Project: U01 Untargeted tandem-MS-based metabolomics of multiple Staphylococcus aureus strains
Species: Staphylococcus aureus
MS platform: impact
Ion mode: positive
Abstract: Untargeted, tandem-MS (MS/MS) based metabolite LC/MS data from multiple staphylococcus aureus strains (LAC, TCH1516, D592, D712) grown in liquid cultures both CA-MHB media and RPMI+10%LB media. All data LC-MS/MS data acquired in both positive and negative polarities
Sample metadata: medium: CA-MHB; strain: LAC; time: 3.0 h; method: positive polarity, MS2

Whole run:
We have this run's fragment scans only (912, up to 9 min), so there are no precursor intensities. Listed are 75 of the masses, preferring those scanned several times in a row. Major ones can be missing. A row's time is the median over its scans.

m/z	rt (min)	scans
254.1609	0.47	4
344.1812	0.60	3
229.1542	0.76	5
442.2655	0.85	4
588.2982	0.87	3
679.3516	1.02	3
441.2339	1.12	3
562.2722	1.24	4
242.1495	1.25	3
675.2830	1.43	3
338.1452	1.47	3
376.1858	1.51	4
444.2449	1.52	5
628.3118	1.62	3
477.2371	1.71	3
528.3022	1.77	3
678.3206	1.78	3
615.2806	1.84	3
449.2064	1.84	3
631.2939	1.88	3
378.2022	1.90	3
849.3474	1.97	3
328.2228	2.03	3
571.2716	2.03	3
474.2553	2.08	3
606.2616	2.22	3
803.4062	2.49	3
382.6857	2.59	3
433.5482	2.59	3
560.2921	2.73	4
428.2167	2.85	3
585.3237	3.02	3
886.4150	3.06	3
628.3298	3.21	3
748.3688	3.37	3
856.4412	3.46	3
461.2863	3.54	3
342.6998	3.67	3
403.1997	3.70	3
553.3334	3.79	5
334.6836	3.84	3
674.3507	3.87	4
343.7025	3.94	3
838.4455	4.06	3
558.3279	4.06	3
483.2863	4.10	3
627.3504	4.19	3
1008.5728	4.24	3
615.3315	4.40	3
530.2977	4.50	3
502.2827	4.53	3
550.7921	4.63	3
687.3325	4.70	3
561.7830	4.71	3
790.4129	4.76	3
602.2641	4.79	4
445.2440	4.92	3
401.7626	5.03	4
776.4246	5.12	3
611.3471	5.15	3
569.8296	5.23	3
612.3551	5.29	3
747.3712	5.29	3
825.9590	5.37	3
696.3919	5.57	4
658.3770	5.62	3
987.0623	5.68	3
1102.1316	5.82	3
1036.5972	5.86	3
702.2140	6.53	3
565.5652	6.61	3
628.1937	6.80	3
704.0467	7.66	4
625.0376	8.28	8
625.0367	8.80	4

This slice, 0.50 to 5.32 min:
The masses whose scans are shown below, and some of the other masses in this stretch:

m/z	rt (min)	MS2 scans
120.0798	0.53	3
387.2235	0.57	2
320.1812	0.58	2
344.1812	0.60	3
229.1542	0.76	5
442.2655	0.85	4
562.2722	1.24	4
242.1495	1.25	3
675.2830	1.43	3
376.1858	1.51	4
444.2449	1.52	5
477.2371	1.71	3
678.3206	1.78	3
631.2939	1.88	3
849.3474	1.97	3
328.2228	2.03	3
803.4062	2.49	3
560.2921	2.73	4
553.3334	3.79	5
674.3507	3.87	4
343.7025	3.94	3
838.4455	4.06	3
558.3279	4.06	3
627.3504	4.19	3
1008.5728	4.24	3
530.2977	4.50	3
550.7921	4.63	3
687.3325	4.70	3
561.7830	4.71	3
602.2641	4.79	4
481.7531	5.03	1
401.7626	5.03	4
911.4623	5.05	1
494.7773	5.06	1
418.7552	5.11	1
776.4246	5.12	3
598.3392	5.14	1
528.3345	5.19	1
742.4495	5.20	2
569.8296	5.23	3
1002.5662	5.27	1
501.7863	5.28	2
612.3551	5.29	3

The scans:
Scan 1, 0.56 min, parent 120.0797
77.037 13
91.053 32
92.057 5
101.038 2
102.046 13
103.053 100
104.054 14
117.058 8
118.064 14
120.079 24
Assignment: Composition C8H10N+; not identified further. Possibly formed in the source.
Fragment ions: m/z 91.053 C7H7+; m/z 103.053 C8H7+; m/z 120.079 C8H10N+ (precursor)

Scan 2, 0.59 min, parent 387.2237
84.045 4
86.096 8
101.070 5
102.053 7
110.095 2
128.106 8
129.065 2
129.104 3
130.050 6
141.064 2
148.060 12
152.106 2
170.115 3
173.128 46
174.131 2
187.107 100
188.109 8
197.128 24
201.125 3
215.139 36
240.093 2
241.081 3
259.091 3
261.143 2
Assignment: Likely formula C17H30N4O6 ([M+H]+, ion C17H31N4O6+).
Fragment ions: m/z 84.045 C4H6NO+; m/z 86.096 C5H12N+; m/z 101.070 C4H9N2O+; m/z 128.106 C7H14NO+; m/z 130.050 C5H8NO3+; m/z 148.060 C5H10NO4+; m/z 173.128 C8H17N2O2+; m/z 187.107 C8H15N2O3+; m/z 197.128 C10H17N2O2+; m/z 215.139 C10H19N2O3+
Structure candidates for C17H30N4O6 [M+H]+, most likely first: CCC(C)C(NC(=O)C(N)CO)C(=O)N1CCCC1C(=O)NC(C)C(=O)O (in silico): 8%; CC(C)CC(NC(=O)C(N)CO)C(=O)N1CCCC1C(=O)NC(C)C(=O)O (in silico): 7%; CC(NC(=O)C1CCCN1C(=O)C(NC(=O)C(N)C(C)O)C(C)C)C(=O)O (in silico): 3%; other: 82%

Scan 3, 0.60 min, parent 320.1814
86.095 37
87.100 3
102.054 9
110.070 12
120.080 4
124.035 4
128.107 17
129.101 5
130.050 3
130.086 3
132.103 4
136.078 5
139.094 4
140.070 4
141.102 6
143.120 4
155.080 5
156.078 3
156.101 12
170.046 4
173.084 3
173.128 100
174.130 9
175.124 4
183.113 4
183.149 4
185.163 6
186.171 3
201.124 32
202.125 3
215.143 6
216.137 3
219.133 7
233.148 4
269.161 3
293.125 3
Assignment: Likely formula C13H25N3O6 ([M+H]+, ion C13H26N3O6+).
Fragment ions: m/z 86.095 C5H12N+; m/z 102.054 C4H8NO2+; m/z 110.070 C5H8N3+; m/z 128.107 C7H14NO+; m/z 129.101 C6H13N2O+; m/z 141.102 C7H13N2O+; m/z 155.080 C7H11N2O2+; m/z 156.101 C8H14NO2+; m/z 173.128 C8H17N2O2+; m/z 183.113 C9H15N2O2+; m/z 183.149 C10H19N2O+; m/z 185.163 C10H21N2O+; m/z 201.124 C9H17N2O3+; m/z 219.133 C9H19N2O4+; m/z 233.148 C10H21N2O4+
Structure candidates for C13H25N3O6 [M+H]+, most likely first: Ser-Ile-Thr, CCC(C)C(NC(=O)C(N)CO)C(=O)NC(C(=O)O)C(C)O: 26%; Ser-Leu-Thr, CC(C)CC(NC(=O)C(N)CO)C(=O)NC(C(=O)O)C(C)O: 11%; other: 63%

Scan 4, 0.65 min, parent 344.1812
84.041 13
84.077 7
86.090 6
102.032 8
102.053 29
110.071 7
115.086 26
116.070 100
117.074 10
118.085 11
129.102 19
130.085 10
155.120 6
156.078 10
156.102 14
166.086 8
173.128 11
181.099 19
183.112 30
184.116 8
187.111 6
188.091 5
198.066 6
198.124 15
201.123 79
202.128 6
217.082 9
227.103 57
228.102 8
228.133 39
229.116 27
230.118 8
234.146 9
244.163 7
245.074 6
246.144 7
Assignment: Likely formula C15H25N3O6 ([M+H]+, ion C15H26N3O6+).
Fragment ions: m/z 102.032 C7H4N+; m/z 110.071 C5H8N3+; m/z 115.086 C5H11N2O+; m/z 116.070 C5H10NO2+; m/z 118.085 C5H12NO2+; m/z 129.102 C6H13N2O+; m/z 130.085 C6H12NO2+; m/z 156.102 C8H14NO2+; m/z 166.086 C9H12NO2+; m/z 173.128 C8H17N2O2+; m/z 181.099 C14H13+; m/z 183.112 C9H15N2O2+; m/z 187.111 C13H15O+; m/z 188.091 C8H14NO4+; m/z 201.123 C9H17N2O3+; m/z 217.082 C8H13N2O5+; m/z 227.103 C10H15N2O4+; m/z 228.102 C14H14NO2+; m/z 228.133 C10H18N3O3+; m/z 229.116 C10H17N2O4+; m/z 234.146 C14H20NO2+; m/z 244.163 C11H22N3O3+; m/z 245.074 C9H13N2O6+; m/z 246.144 C10H20N3O4+
Structure candidates for C15H25N3O6 [M+H]+, most likely first: Glu-Val-Pro, CC(C)C(NC(=O)C(N)CCC(=O)O)C(=O)N1CCCC1C(=O)O: 44%; Val-Glu-Pro, CC(C)C(N)C(=O)NC(CCC(=O)O)C(=O)N1CCCC1C(=O)O: 3%; other: 53%

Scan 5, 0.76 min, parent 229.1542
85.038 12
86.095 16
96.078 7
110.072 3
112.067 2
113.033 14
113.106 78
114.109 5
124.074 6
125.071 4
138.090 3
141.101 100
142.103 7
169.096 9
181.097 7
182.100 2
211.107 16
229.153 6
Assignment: Composition C11H21N2O3+; not identified further.
Fragment ions: m/z 85.038 C3H5N2O+; m/z 86.095 C5H12N+; m/z 113.106 C6H13N2+; m/z 124.074 C7H10NO+; m/z 141.101 C7H13N2O+; m/z 169.096 C8H13N2O2+; m/z 181.097 C9H13N2O2+; m/z 229.153 C11H21N2O3+ (precursor)

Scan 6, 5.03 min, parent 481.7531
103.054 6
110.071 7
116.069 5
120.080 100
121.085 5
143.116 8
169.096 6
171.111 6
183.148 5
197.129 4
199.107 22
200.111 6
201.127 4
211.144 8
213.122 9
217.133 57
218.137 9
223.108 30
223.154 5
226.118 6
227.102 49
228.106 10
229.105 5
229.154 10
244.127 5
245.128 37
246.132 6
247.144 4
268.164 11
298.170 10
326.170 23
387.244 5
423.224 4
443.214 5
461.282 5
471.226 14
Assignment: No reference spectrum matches. No formula scored well. Small ions: 120.080 C8H10N+, 103.054 C8H7+. Often a marker: 120.080 (phenylalanine immonium); isomers are possible.

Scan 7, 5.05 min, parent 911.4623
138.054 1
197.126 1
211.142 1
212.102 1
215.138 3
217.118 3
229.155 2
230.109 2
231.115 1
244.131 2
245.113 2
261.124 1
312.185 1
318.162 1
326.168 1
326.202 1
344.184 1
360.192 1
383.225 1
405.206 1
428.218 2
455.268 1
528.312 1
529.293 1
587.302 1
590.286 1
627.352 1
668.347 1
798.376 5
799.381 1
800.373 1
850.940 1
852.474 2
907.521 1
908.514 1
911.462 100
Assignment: Likely formula C46H64N8O10 ([M+Na]+, ion C46H64N8NaO10+). This ion alone may not settle the call.
Fragment ions: m/z 138.054 C7H8NO2+; m/z 911.462 C46H64N8NaO10+ (precursor)

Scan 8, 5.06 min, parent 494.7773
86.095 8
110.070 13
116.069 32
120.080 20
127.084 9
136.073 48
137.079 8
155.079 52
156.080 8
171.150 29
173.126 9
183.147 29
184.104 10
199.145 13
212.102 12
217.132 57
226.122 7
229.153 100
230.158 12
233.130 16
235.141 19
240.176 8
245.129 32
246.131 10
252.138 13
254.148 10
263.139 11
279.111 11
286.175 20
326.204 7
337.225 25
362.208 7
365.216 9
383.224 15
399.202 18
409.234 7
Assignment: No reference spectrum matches. No formula scored well. Small ions: 171.150 C9H19N2O+, 120.080 C8H10N+, 116.069 C5H10NO2+, 86.095 C5H12N+. Often a marker: 120.080 (phenylalanine immonium); isomers are possible.

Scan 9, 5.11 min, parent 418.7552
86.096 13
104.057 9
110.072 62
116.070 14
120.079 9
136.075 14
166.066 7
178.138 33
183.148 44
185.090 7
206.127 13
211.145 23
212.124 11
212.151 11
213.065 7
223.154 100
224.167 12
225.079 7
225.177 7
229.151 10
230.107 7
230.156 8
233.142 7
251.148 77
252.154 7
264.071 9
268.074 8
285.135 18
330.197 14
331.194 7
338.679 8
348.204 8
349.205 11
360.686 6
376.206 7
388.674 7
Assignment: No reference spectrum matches. No formula scored well. Small ions: 116.070 C5H10NO2+, 86.096 C5H12N+.

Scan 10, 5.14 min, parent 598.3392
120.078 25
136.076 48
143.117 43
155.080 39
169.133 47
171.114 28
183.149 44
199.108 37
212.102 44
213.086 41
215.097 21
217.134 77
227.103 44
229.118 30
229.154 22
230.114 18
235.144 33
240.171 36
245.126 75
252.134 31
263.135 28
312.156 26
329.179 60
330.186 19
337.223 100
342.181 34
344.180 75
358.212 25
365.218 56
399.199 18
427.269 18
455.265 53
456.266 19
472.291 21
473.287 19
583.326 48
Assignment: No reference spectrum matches. No formula scored well. Small ions: 136.076 C8H10NO+. Often a marker: 136.076 (tyrosine immonium); isomers are possible.

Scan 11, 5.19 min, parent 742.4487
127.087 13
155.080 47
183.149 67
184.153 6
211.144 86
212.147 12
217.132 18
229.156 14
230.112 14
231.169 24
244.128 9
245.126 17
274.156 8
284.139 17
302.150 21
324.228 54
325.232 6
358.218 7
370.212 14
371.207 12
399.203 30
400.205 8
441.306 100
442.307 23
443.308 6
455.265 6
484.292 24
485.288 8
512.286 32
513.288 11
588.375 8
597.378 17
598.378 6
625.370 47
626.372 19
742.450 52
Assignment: [M+H]+ of C38H59N7O8; a weak lead is CCC(C)C(NC(=O)C(NC(=O)C1CCCN1C(=O)C(Cc1ccccc1)NC(=O)C1CCCN1C(=O)CN)C(C)CC)C(=O)NC(C(=O)O)C(C)C or something close to it.
Fragment ions: m/z 127.087 C6H11N2O+; m/z 155.080 C7H11N2O2+; m/z 183.149 C10H19N2O+; m/z 211.144 C11H19N2O2+; m/z 217.132 C13H17N2O+; m/z 231.169 C11H23N2O3+; m/z 245.126 C14H17N2O2+; m/z 284.139 C16H18N3O2+; m/z 302.150 C16H20N3O3+; m/z 324.228 C17H30N3O3+; m/z 512.286 C27H38N5O5+; m/z 742.450 C38H60N7O8+ (precursor)
Structure candidates for C38H59N7O8 [M+H]+, most likely first: CCC(C)C(NC(=O)C(NC(=O)C1CCCN1C(=O)C(Cc1ccccc1)NC(=O)C1CCCN1C(=O)CN)C(C)CC)C(=O)NC(C(=O)O)C(C)C: 42%; CCC(C)C(NC(=O)C1CCCN1C(=O)C(Cc1ccccc1)NC(=O)C1CCCN1C(=O)CN)C(=O)NC(CC(C)C)C(=O)NC(C(=O)O)C(C)C: 12%; other: 46%

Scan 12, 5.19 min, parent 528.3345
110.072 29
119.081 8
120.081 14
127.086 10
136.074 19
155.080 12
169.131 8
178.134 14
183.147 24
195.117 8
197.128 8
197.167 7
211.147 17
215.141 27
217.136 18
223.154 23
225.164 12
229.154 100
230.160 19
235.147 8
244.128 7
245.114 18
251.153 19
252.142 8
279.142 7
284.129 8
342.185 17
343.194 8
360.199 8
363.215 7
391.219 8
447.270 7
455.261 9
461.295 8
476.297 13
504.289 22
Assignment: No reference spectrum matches. No formula scored well. Small ions: 120.081 C8H10N+.

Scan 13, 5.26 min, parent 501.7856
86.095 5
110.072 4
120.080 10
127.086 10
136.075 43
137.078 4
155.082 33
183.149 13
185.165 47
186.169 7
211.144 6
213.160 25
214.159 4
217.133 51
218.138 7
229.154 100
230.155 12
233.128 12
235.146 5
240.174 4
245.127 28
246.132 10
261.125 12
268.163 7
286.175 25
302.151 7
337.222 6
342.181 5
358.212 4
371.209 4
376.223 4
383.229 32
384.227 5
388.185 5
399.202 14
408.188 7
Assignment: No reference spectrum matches. No formula scored well. Small ions: 120.080 C8H10N+, 86.095 C5H12N+.

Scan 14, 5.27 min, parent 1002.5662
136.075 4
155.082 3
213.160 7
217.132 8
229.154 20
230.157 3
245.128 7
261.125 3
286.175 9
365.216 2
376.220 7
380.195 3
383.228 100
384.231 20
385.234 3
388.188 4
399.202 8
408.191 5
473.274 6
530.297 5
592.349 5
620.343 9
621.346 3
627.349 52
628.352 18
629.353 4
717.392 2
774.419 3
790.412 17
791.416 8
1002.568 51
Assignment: Likely formula C52H75N9O11 ([M+H]+, ion C52H76N9O11+).
Fragment ions: m/z 213.160 C11H21N2O2+; m/z 217.132 C13H17N2O+; m/z 229.154 C11H21N2O3+; m/z 245.128 C14H17N2O2+; m/z 1002.568 C52H76N9O11+ (precursor)

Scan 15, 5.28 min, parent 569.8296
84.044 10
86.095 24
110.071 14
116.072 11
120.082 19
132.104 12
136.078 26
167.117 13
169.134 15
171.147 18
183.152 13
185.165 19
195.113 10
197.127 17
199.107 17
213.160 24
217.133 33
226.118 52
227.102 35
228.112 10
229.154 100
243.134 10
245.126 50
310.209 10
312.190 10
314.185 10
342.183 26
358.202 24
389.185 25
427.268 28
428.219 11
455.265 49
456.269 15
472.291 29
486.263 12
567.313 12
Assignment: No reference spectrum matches. No formula scored well. Small ions: 86.095 C5H12N+, 84.044 C4H6NO+. Often a marker: 86.095 (leucine or isoleucine immonium); isomers are possible.

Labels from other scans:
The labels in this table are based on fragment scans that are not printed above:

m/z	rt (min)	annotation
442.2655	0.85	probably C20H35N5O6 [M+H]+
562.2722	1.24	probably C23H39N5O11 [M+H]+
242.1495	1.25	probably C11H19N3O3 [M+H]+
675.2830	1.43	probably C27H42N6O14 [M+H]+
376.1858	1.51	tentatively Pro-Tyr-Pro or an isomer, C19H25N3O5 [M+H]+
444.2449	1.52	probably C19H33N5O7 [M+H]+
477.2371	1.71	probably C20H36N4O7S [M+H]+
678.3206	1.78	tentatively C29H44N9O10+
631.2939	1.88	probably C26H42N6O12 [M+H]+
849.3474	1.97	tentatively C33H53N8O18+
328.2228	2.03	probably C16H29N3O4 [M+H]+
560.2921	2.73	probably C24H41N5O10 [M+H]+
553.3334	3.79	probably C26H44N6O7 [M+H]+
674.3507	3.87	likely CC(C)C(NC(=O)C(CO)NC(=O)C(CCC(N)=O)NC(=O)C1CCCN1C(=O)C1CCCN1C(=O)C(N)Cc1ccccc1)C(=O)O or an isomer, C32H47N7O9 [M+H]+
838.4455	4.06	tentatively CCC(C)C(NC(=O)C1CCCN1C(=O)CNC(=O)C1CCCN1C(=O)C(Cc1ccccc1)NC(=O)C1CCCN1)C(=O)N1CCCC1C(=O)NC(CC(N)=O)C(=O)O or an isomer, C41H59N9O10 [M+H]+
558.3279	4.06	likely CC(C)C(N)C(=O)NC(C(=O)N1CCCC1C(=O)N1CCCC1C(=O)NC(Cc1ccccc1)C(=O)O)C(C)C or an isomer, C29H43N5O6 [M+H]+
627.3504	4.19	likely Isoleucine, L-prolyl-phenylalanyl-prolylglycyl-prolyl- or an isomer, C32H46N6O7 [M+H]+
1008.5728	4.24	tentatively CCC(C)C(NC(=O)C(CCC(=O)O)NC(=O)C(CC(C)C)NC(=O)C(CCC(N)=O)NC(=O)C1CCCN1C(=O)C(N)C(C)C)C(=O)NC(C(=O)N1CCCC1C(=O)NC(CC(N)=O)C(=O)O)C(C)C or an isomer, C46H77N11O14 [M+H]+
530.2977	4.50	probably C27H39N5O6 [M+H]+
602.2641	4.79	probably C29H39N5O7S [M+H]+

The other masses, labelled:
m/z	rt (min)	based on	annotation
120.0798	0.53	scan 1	C8H10N+
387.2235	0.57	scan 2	probably C17H30N4O6 [M+H]+
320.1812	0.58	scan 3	probably C13H25N3O6 [M+H]+
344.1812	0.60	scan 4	probably C15H25N3O6 [M+H]+
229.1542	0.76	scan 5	C11H21N2O3+
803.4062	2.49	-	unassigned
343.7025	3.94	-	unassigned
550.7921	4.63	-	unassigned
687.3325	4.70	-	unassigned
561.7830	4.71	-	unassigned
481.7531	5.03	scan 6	unassigned
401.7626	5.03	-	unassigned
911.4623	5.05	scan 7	probably C46H64N8O10 [M+Na]+
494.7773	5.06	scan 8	unassigned
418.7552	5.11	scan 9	unassigned
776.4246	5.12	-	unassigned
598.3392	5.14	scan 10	unassigned
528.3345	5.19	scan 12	unassigned
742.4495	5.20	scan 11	tentatively CCC(C)C(NC(=O)C(NC(=O)C1CCCN1C(=O)C(Cc1ccccc1)NC(=O)C1CCCN1C(=O)CN)C(C)CC)C(=O)NC(C(=O)O)C(C)C or an isomer, C38H59N7O8 [M+H]+
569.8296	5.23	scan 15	unassigned
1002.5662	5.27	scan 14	probably C52H75N9O11 [M+H]+
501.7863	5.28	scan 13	unassigned
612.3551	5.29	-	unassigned